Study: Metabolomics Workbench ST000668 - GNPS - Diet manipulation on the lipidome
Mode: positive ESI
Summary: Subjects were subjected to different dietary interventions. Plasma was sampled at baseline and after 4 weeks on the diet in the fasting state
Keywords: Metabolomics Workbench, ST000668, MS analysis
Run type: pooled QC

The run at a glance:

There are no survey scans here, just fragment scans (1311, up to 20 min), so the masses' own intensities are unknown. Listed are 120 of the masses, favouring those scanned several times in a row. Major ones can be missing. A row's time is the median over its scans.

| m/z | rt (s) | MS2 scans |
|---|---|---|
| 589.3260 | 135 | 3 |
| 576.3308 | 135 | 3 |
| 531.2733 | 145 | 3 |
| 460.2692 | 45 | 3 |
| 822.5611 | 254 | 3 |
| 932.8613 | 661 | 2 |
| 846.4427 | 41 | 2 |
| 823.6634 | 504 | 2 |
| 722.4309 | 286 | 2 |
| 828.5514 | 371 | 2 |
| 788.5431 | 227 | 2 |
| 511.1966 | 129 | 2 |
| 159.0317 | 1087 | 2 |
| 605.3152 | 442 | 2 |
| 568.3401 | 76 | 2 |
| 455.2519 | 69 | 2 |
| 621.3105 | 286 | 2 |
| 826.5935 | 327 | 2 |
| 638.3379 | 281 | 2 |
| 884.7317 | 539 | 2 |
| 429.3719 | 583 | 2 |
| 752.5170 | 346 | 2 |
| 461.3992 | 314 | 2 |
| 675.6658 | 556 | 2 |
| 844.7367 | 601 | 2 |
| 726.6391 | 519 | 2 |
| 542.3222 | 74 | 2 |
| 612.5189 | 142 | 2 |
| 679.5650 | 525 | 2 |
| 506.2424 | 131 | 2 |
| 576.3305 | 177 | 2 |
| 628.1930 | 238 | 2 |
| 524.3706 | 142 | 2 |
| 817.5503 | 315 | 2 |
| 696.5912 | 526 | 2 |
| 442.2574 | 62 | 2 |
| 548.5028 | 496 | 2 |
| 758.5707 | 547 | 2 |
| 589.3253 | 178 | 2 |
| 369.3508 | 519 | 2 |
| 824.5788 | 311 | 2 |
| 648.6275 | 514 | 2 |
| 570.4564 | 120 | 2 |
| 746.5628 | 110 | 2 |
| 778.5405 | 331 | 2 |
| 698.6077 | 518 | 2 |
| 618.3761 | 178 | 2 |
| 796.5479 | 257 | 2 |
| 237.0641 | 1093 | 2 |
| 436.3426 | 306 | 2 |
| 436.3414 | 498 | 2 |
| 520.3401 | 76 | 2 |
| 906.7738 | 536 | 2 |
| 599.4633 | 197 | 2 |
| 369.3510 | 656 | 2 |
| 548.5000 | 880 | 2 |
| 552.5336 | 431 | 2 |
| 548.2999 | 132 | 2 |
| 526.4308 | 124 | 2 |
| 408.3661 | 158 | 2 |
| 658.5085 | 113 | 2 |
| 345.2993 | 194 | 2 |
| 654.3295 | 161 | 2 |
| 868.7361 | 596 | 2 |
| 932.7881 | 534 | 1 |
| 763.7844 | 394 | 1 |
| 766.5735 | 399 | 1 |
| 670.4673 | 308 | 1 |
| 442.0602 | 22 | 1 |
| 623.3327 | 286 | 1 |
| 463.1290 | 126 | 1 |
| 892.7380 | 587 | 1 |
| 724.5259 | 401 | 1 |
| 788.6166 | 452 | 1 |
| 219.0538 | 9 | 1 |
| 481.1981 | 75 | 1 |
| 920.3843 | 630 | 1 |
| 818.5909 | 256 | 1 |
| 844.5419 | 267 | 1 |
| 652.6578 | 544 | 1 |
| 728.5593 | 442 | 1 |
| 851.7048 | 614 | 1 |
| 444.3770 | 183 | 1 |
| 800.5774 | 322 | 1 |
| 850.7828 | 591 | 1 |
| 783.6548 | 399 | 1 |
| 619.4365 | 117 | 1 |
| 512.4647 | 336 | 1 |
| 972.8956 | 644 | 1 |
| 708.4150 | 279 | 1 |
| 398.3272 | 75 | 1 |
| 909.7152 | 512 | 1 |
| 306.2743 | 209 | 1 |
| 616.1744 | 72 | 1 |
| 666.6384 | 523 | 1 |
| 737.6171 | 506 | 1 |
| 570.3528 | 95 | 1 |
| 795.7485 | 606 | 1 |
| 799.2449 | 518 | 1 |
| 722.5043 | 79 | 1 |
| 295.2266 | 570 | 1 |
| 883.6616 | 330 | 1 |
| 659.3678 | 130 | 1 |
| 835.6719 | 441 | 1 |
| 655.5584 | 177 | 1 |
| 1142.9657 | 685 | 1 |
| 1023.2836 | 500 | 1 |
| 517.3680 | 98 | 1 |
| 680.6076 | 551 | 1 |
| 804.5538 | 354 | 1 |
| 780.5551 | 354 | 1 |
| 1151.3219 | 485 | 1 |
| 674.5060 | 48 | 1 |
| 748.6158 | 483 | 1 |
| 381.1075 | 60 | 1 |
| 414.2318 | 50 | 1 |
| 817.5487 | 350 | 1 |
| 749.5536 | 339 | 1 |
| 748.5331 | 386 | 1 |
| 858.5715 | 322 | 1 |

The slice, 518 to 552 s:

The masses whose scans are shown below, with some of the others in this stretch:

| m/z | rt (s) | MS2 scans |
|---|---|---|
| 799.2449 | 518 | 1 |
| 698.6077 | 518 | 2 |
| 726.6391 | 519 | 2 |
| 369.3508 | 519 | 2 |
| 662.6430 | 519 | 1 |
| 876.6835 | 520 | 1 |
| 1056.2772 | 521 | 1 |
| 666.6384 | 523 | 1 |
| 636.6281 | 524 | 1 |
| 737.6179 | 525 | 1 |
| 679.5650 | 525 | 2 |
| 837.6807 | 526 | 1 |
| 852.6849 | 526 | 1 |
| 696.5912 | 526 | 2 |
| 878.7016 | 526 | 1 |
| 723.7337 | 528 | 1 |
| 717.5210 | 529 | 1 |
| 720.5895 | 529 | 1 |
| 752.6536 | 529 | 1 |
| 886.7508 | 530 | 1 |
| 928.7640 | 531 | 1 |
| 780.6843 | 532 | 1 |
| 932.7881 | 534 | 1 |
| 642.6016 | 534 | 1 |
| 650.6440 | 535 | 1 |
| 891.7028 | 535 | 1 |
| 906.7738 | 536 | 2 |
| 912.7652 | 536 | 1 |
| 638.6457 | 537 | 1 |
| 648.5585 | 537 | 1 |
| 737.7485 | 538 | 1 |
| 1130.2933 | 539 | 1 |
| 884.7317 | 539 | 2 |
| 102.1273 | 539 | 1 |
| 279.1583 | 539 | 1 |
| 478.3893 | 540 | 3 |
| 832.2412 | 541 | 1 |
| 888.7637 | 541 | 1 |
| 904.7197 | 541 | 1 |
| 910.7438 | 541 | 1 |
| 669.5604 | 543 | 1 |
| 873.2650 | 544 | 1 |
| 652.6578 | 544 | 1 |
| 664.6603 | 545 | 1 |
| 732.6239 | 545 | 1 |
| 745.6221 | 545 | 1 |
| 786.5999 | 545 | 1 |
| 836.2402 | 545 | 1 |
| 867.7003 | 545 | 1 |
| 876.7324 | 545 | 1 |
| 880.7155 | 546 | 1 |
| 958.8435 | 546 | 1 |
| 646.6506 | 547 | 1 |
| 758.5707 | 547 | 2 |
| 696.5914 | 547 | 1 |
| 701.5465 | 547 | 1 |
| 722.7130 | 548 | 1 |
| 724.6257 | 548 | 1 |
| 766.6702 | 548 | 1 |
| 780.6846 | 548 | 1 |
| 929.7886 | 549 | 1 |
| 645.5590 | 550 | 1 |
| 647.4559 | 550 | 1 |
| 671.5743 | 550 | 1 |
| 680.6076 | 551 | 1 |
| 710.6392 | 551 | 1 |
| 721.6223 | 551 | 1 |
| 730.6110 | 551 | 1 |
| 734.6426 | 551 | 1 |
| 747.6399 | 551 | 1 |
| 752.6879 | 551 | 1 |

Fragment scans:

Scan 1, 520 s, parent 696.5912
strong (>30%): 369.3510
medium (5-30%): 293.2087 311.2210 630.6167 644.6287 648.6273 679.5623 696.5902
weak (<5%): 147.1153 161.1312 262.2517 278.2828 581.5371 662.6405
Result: Ion C45H78NO4+, likely [M+NH4]+ of C45H74O4; structure open. Likely class: Steroids and steroid derivatives.
Annotated peaks: 278.2828 C19H36N+; 293.2087 C18H29O3+; 311.2210 C18H31O4+; 369.3510 C27H45+; 679.5623 C45H75O4+ (NH3 lost); 696.5902 C45H78NO4+ (precursor)

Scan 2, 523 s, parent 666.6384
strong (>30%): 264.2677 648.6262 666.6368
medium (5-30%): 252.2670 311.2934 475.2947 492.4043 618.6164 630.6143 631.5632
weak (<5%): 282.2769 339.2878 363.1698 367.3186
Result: Lipid Cer 42:1;O3 (C42H83NO4, [M+H]+); chains and positions are not fixed.
Annotated peaks: 252.2670 C17H34N+; 264.2677 C18H34N+; 282.2769 C18H36NO+; 311.2934 C20H39O2+; 339.2878 C21H39O3+; 367.3186 C23H43O3+; 618.6164 C41H80NO2+ (CH4O2 lost); 630.6143 C42H80NO2+ (2 H2O lost); 648.6262 C42H82NO3+ (H2O lost); 666.6368 C42H84NO4+ (precursor)

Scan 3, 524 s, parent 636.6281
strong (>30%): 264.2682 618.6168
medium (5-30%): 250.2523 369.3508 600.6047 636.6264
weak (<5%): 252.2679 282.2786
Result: Fragments are those of a ceramide. Mass fits Cer 18:1;O2/23:0, C41H81NO3, as [M+H]+.
Annotated peaks: 250.2523 C17H32N+; 264.2682 C18H34N+; 282.2786 C18H36NO+; 600.6047 C41H78NO+ (2 H2O lost); 618.6168 C41H80NO2+ (H2O lost); 636.6264 C41H82NO3+ (precursor)

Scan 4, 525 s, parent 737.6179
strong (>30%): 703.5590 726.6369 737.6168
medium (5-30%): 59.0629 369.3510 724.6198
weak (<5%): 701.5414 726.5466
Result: Ion formula probably C47H81N2O4+. Another ion of the same compound would help confirm this. Much of the strong signal is not assigned to this ion.

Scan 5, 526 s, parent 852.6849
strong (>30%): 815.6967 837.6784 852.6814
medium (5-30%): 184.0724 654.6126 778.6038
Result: Ion formula probably C50H95NO7P+. A better scan would help confirm this.

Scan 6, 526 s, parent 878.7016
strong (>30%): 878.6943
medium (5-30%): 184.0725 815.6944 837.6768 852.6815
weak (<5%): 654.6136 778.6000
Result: Level 3: PC O-44:5 | C52H96NO7P | [M+H]+.
Annotated peaks: 184.0725 C5H15NO4P+; 778.6000 C50H83O4P+•; 837.6768 C50H94O7P+ (C2H3N lost); 852.6815 C50H95NO7P+ (C2H2 lost); 878.6943 C52H97NO7P+ (precursor)

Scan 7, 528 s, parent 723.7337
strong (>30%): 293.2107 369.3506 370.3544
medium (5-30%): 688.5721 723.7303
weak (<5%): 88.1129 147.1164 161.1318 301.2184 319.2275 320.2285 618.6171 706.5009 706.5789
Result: Tentative formulas, best first: C46H95N2O3+ 0.61. If right, neutral C46H94N2O3, [M+H]+. If C46H95N2O3+: peaks explained: 369.3506 C27H45+, 161.1318 C12H17+.

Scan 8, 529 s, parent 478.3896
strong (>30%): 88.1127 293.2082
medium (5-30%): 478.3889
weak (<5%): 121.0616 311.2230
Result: Ion formula probably C29H52NO4+. Likely class: Steroids and steroid derivatives.
Annotated peaks: 88.1127 C5H14N+; 478.3889 C29H52NO4+ (precursor)

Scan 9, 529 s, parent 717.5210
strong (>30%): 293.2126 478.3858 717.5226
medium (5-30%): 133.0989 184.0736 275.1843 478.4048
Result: Appears at about the same time as scan 1, and the two masses fit one molecule, C45H74O4, as [M+NH4]+ there and [M+K]+ here. So this ion is probably C45H74KO4+.

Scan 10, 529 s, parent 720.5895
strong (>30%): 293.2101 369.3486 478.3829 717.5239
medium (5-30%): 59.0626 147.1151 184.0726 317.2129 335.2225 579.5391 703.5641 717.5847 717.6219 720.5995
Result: Tentatively CCCCCC(O)C=CC1C(=O)C=CC1CC=CCCCC(=O)OC1CCC2(C)C(=CCC3C2CCC2(C)C(C(C)CCCC(C)C)CCC32)C1 (C47H74O4, [M+NH4]+). Likely class: Steroids and steroid derivatives. A better scan would help confirm this.
Ranked candidates for C47H74O4 [M+NH4]+: 0.55 CCCCCC(O)C=CC1C(=O)C=CC1CC=CCCCC(=O)OC1CCC2(C)C(=CCC3C2CCC2(C)C(C(C)CCCC(C)C)CCC32)C1; 0.45 not listed
Annotated peaks: 293.2101 C18H29O3+; 317.2129 C23H27N+•; 335.2225 C20H31O4+; 369.3486 C27H45+; 703.5641 C47H75O4+ (NH3 lost)

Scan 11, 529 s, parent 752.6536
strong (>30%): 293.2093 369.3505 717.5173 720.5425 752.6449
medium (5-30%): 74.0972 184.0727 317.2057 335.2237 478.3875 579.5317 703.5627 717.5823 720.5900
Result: Ion formula probably C49H86NO4+.
Annotated peaks: 293.2093 C18H29O3+; 335.2237 C23H29NO+•; 369.3505 C27H45+; 478.3875 C29H52NO4+; 579.5317 C37H71O4+; 752.6449 C49H86NO4+ (precursor)

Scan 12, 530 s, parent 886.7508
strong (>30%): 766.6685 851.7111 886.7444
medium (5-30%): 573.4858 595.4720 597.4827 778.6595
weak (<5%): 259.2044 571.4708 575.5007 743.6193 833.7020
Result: Ion formula probably C55H100NO7+. Likely class: Glycerolipids. A better scan would help confirm this.
Annotated peaks: 571.4708 C37H63O4+; 573.4858 C37H65O4+; 575.5007 C37H67O4+; 597.4827 C39H65O4+; 766.6685 C50H88NO4+; 851.7111 C55H95O6+ (H2O + NH3 lost); 886.7444 C55H100NO7+ (precursor)

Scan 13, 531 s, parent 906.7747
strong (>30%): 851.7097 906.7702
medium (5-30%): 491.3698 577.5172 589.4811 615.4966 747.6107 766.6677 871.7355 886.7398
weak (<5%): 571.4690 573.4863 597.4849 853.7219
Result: Ion formula C55H104NO8+; adduct and structure open. Likely class: Glycerolipids.
Annotated peaks: 491.3698 C30H51O5+; 573.4863 C37H65O4+; 577.5172 C37H69O4+; 589.4811 C37H65O5+; 747.6107 C46H83O7+; 853.7219 C55H97O6+ (2 H2O + NH3 lost); 871.7355 C55H99O7+ (H2O + NH3 lost); 906.7702 C55H104NO8+ (precursor)

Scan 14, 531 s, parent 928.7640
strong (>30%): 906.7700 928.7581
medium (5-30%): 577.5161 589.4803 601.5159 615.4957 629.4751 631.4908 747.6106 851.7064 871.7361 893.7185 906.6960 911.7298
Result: Ion formula probably C57H102NO8+. Likely class: Glycerolipids.
Annotated peaks: 577.5161 C37H69O4+; 589.4803 C37H65O5+; 601.5159 C39H69O4+; 615.4957 C39H67O5+; 629.4751 C39H65O6+; 631.4908 C39H67O6+; 747.6106 C46H83O7+; 851.7064 C55H95O6+ (C2H7NO2 lost); 871.7361 C55H99O7+ (C2H3NO lost); 893.7185 C57H97O7+ (H2O + NH3 lost); 911.7298 C57H99O8+ (NH3 lost); 928.7581 C57H102NO8+ (precursor)

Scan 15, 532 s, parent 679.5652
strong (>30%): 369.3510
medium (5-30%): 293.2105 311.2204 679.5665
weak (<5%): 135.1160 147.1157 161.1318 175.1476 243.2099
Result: Appears at about the same time as scan 1, and the two masses fit one molecule, C45H74O4, as [M+NH4]+ there and [M+H]+ here. So this ion is probably C45H75O4+.
Annotated peaks: 293.2105 C18H29O3+; 311.2204 C18H31O4+; 369.3510 C27H45+; 679.5665 C45H75O4+ (precursor)

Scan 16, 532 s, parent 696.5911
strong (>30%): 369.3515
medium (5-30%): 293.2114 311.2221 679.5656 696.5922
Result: Ion C45H78NO4+, likely [M+NH4]+ of C45H74O4; structure open. Likely class: Steroids and steroid derivatives.
Annotated peaks: 293.2114 C18H29O3+; 311.2221 C18H31O4+; 369.3515 C27H45+; 679.5656 C45H75O4+ (NH3 lost); 696.5922 C45H78NO4+ (precursor)

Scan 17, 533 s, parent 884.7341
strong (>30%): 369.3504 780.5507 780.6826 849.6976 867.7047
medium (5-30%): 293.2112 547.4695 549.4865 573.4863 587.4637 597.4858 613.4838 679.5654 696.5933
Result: Ion formula probably C55H98NO7+. Likely class: Glycerolipids. A better scan would help confirm this.
Annotated peaks: 293.2112 C18H29O3+; 369.3504 C27H45+; 547.4695 C35H63O4+; 549.4865 C35H65O4+; 573.4863 C37H65O4+; 587.4637 C37H63O5+; 597.4858 C39H65O4+; 613.4838 C39H65O5+; 679.5654 C45H75O4+; 696.5933 C45H78NO4+; 780.6826 C51H90NO4+; 849.6976 C55H93O6+ (H2O + NH3 lost); 867.7047 C55H95O7+ (NH3 lost)

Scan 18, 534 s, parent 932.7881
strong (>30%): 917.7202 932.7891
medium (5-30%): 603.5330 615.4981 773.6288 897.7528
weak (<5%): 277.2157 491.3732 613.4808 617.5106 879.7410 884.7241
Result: Ion formula C57H106NO8+; adduct and structure open. A better scan would help confirm this.

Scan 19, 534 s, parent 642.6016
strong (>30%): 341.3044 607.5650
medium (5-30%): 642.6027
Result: Ion formula probably C39H80NO5+.
Annotated peaks: 341.3044 C21H41O3+; 607.5650 C39H75O4+ (H2O + NH3 lost); 642.6027 C39H80NO5+ (precursor)

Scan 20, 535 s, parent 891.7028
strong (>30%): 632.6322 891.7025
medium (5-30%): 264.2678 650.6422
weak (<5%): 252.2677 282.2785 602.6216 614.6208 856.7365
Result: Ion formula probably C55H96NaO7+. Another ion of the same compound would help confirm this.

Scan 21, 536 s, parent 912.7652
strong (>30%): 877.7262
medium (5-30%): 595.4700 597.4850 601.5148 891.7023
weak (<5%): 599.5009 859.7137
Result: Ion formula probably C57H102NO7+.
Annotated peaks: 595.4700 C39H63O4+; 597.4850 C39H65O4+; 599.5009 C39H67O4+; 601.5148 C39H69O4+; 877.7262 C57H97O6+ (H2O + NH3 lost)

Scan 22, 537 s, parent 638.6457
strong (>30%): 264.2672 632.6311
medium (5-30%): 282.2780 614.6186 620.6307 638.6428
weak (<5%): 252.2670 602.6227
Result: Ion formula C41H84NO3+; adduct and structure open. Much of the strong signal is not assigned to this ion.

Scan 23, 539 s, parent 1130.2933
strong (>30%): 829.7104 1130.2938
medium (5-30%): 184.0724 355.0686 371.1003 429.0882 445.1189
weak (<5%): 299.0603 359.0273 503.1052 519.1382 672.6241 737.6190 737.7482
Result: Likely siloxane background ion. A better scan would help confirm this.

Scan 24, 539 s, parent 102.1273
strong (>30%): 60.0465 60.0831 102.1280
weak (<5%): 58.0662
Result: Ion formula probably C6H16N+.

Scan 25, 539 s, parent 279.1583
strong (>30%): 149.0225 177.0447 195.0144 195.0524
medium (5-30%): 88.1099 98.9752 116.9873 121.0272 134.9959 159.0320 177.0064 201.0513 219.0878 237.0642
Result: Ion C16H23O4+, likely [M+H]+ of C16H22O4; structure open. Much of the strong signal is not assigned to this ion.

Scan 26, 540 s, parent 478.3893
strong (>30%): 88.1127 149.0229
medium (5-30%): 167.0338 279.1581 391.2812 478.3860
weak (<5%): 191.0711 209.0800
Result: Ion formula probably C29H52NO4+.
Annotated peaks: 88.1127 C5H14N+; 149.0229 C8H5O3+; 167.0338 C8H7O4+; 279.1581 C16H23O4+; 391.2812 C24H39O4+ (C5H13N lost); 478.3860 C29H52NO4+ (precursor)

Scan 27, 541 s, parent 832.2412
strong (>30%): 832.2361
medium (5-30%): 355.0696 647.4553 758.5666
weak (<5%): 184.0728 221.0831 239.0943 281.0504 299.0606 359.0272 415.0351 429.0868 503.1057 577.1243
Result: Likely siloxane background ion. A better scan would help confirm this.

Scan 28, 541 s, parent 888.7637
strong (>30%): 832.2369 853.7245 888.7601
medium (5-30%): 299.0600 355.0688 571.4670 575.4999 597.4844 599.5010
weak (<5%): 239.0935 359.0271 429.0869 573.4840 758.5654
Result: Ion formula C55H102NO7+; adduct and structure open. A better scan would help confirm this.

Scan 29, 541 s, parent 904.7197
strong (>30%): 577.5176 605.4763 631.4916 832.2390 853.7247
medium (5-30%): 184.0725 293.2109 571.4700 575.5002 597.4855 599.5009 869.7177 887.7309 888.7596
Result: Ion formula probably C54H99NO7P+. A better scan would help confirm this.

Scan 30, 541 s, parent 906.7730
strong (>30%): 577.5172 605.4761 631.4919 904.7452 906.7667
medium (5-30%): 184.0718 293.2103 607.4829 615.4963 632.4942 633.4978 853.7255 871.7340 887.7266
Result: Ion formula C55H104NO8+; adduct and structure open. A better scan would help confirm this.

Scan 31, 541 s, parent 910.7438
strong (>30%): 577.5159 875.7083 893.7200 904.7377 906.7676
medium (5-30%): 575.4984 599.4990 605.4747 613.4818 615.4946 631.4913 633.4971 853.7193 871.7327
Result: Ion formula C57H100NO7+; adduct and structure open. Likely class: Glycerolipids. A better scan would help confirm this.
Annotated peaks: 575.4984 C37H67O4+; 577.5159 C37H69O4+; 599.4990 C39H67O4+; 605.4747 C37H65O6+; 613.4818 C39H65O5+; 615.4946 C39H67O5+; 631.4913 C39H67O6+; 633.4971 C38H67NO6+•; 853.7193 C54H95NO6+•; 871.7327 C55H99O7+ (C2HN lost); 875.7083 C57H95O6+ (H2O + NH3 lost); 893.7200 C57H97O7+ (NH3 lost)

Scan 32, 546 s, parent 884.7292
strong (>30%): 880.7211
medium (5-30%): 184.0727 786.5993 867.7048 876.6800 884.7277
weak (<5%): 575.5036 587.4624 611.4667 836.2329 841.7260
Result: Ion formula probably C55H98NO7+. A better scan would help confirm this. Much of the strong signal is not assigned to this ion.

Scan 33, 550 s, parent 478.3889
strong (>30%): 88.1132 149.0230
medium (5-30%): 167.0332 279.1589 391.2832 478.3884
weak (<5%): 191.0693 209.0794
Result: Ion formula probably C29H52NO4+.
Annotated peaks: 149.0230 C8H5O3+; 167.0332 C8H7O4+; 279.1589 C16H23O4+; 391.2832 C24H39O4+ (C5H13N lost); 478.3884 C29H52NO4+ (precursor)

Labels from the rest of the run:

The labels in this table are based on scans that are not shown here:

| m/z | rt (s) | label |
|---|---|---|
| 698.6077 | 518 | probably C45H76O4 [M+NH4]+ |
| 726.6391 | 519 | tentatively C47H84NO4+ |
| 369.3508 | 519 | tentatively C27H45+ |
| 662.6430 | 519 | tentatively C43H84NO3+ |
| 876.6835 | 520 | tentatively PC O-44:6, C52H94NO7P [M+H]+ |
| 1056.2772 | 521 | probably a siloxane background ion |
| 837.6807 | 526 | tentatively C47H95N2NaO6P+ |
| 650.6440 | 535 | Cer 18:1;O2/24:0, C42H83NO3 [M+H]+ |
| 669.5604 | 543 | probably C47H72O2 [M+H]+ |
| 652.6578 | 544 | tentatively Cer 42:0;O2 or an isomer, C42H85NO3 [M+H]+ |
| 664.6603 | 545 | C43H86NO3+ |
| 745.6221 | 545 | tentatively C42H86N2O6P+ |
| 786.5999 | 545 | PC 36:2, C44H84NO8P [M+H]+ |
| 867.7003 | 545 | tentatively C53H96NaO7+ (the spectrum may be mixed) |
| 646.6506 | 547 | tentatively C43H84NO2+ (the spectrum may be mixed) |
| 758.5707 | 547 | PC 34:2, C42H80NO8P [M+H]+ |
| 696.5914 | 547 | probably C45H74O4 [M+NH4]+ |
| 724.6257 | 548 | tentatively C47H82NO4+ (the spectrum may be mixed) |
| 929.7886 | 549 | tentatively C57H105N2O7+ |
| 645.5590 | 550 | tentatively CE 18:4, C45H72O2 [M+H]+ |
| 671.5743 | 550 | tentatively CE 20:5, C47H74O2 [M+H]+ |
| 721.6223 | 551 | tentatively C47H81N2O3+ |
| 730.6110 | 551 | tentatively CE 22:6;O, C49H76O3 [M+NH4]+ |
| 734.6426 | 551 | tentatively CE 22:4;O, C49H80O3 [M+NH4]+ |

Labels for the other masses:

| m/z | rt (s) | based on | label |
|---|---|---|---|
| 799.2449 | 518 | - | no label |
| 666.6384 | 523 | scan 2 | Cer 42:1;O3, C42H83NO4 [M+H]+ |
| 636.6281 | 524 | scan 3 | Cer 18:1;O2/23:0, C41H81NO3 [M+H]+ |
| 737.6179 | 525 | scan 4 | tentatively C47H81N2O4+ (the spectrum may be mixed) |
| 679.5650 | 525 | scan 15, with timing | probably [M+H]+ of the molecule that gives 696.5912 (C45H74O4) |
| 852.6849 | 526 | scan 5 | tentatively C50H95NO7P+ |
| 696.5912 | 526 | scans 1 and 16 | probably C45H74O4 [M+NH4]+ |
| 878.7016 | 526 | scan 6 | PC O-44:5, C52H96NO7P [M+H]+ |
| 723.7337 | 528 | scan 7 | no label |
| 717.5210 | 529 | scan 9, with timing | probably [M+K]+ of the molecule that gives 696.5912 (C45H74O4) |
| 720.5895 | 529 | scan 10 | tentatively CCCCCC(O)C=CC1C(=O)C=CC1CC=CCCCC(=O)OC1CCC2(C)C(=CCC3C2CCC2(C)C(C(C)CCCC(C)C)CCC32)C1, C47H74O4 [M+NH4]+ |
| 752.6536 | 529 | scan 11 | tentatively C49H86NO4+ |
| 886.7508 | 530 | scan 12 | tentatively C55H100NO7+ |
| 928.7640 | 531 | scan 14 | tentatively C57H102NO8+ |
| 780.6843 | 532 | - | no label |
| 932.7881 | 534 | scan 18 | probably C57H106NO8+ |
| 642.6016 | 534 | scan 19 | tentatively C39H80NO5+ |
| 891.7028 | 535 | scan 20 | tentatively C55H96NaO7+ |
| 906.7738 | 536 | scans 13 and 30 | C55H104NO8+ |
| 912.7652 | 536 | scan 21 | tentatively C57H102NO7+ |
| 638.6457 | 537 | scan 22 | probably C41H84NO3+ (the spectrum may be mixed) |
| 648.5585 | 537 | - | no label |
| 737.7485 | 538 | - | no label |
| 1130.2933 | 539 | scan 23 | probably a siloxane background ion |
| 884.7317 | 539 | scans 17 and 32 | tentatively C55H98NO7+ |
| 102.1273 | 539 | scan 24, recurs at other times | tentatively C6H16N+ (perhaps background, or a peak's tail) |
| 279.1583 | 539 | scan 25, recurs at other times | probably C16H22O4 [M+H]+ (the spectrum may be mixed) (perhaps background, or a peak's tail) |
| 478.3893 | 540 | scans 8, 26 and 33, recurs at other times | tentatively C29H52NO4+ (perhaps background, or a peak's tail) |
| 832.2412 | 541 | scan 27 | probably a siloxane background ion |
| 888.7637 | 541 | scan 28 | probably C55H102NO7+ |
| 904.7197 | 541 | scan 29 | tentatively C54H99NO7P+ |
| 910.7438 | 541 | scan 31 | probably C57H100NO7+ |
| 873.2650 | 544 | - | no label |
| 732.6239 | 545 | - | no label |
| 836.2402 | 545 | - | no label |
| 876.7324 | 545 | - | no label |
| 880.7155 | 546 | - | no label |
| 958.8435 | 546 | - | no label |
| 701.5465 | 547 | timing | probably [M+Na]+ of the molecule that gives 696.5914 (C45H74O4) |
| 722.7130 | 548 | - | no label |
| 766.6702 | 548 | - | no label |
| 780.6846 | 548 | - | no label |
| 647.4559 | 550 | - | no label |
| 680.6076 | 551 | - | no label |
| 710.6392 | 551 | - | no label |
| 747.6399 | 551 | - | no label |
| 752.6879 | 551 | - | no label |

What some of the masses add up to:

- At 526 s, 3 masses probably come from one molecule, C45H74O4: 696.5912 [M+NH4]+, 679.5650 [M+H]+ and 717.5210 [M+K]+.
- At 547 s, 2 masses probably come from one molecule, C45H74O4: 696.5914 [M+NH4]+ and 701.5465 [M+Na]+.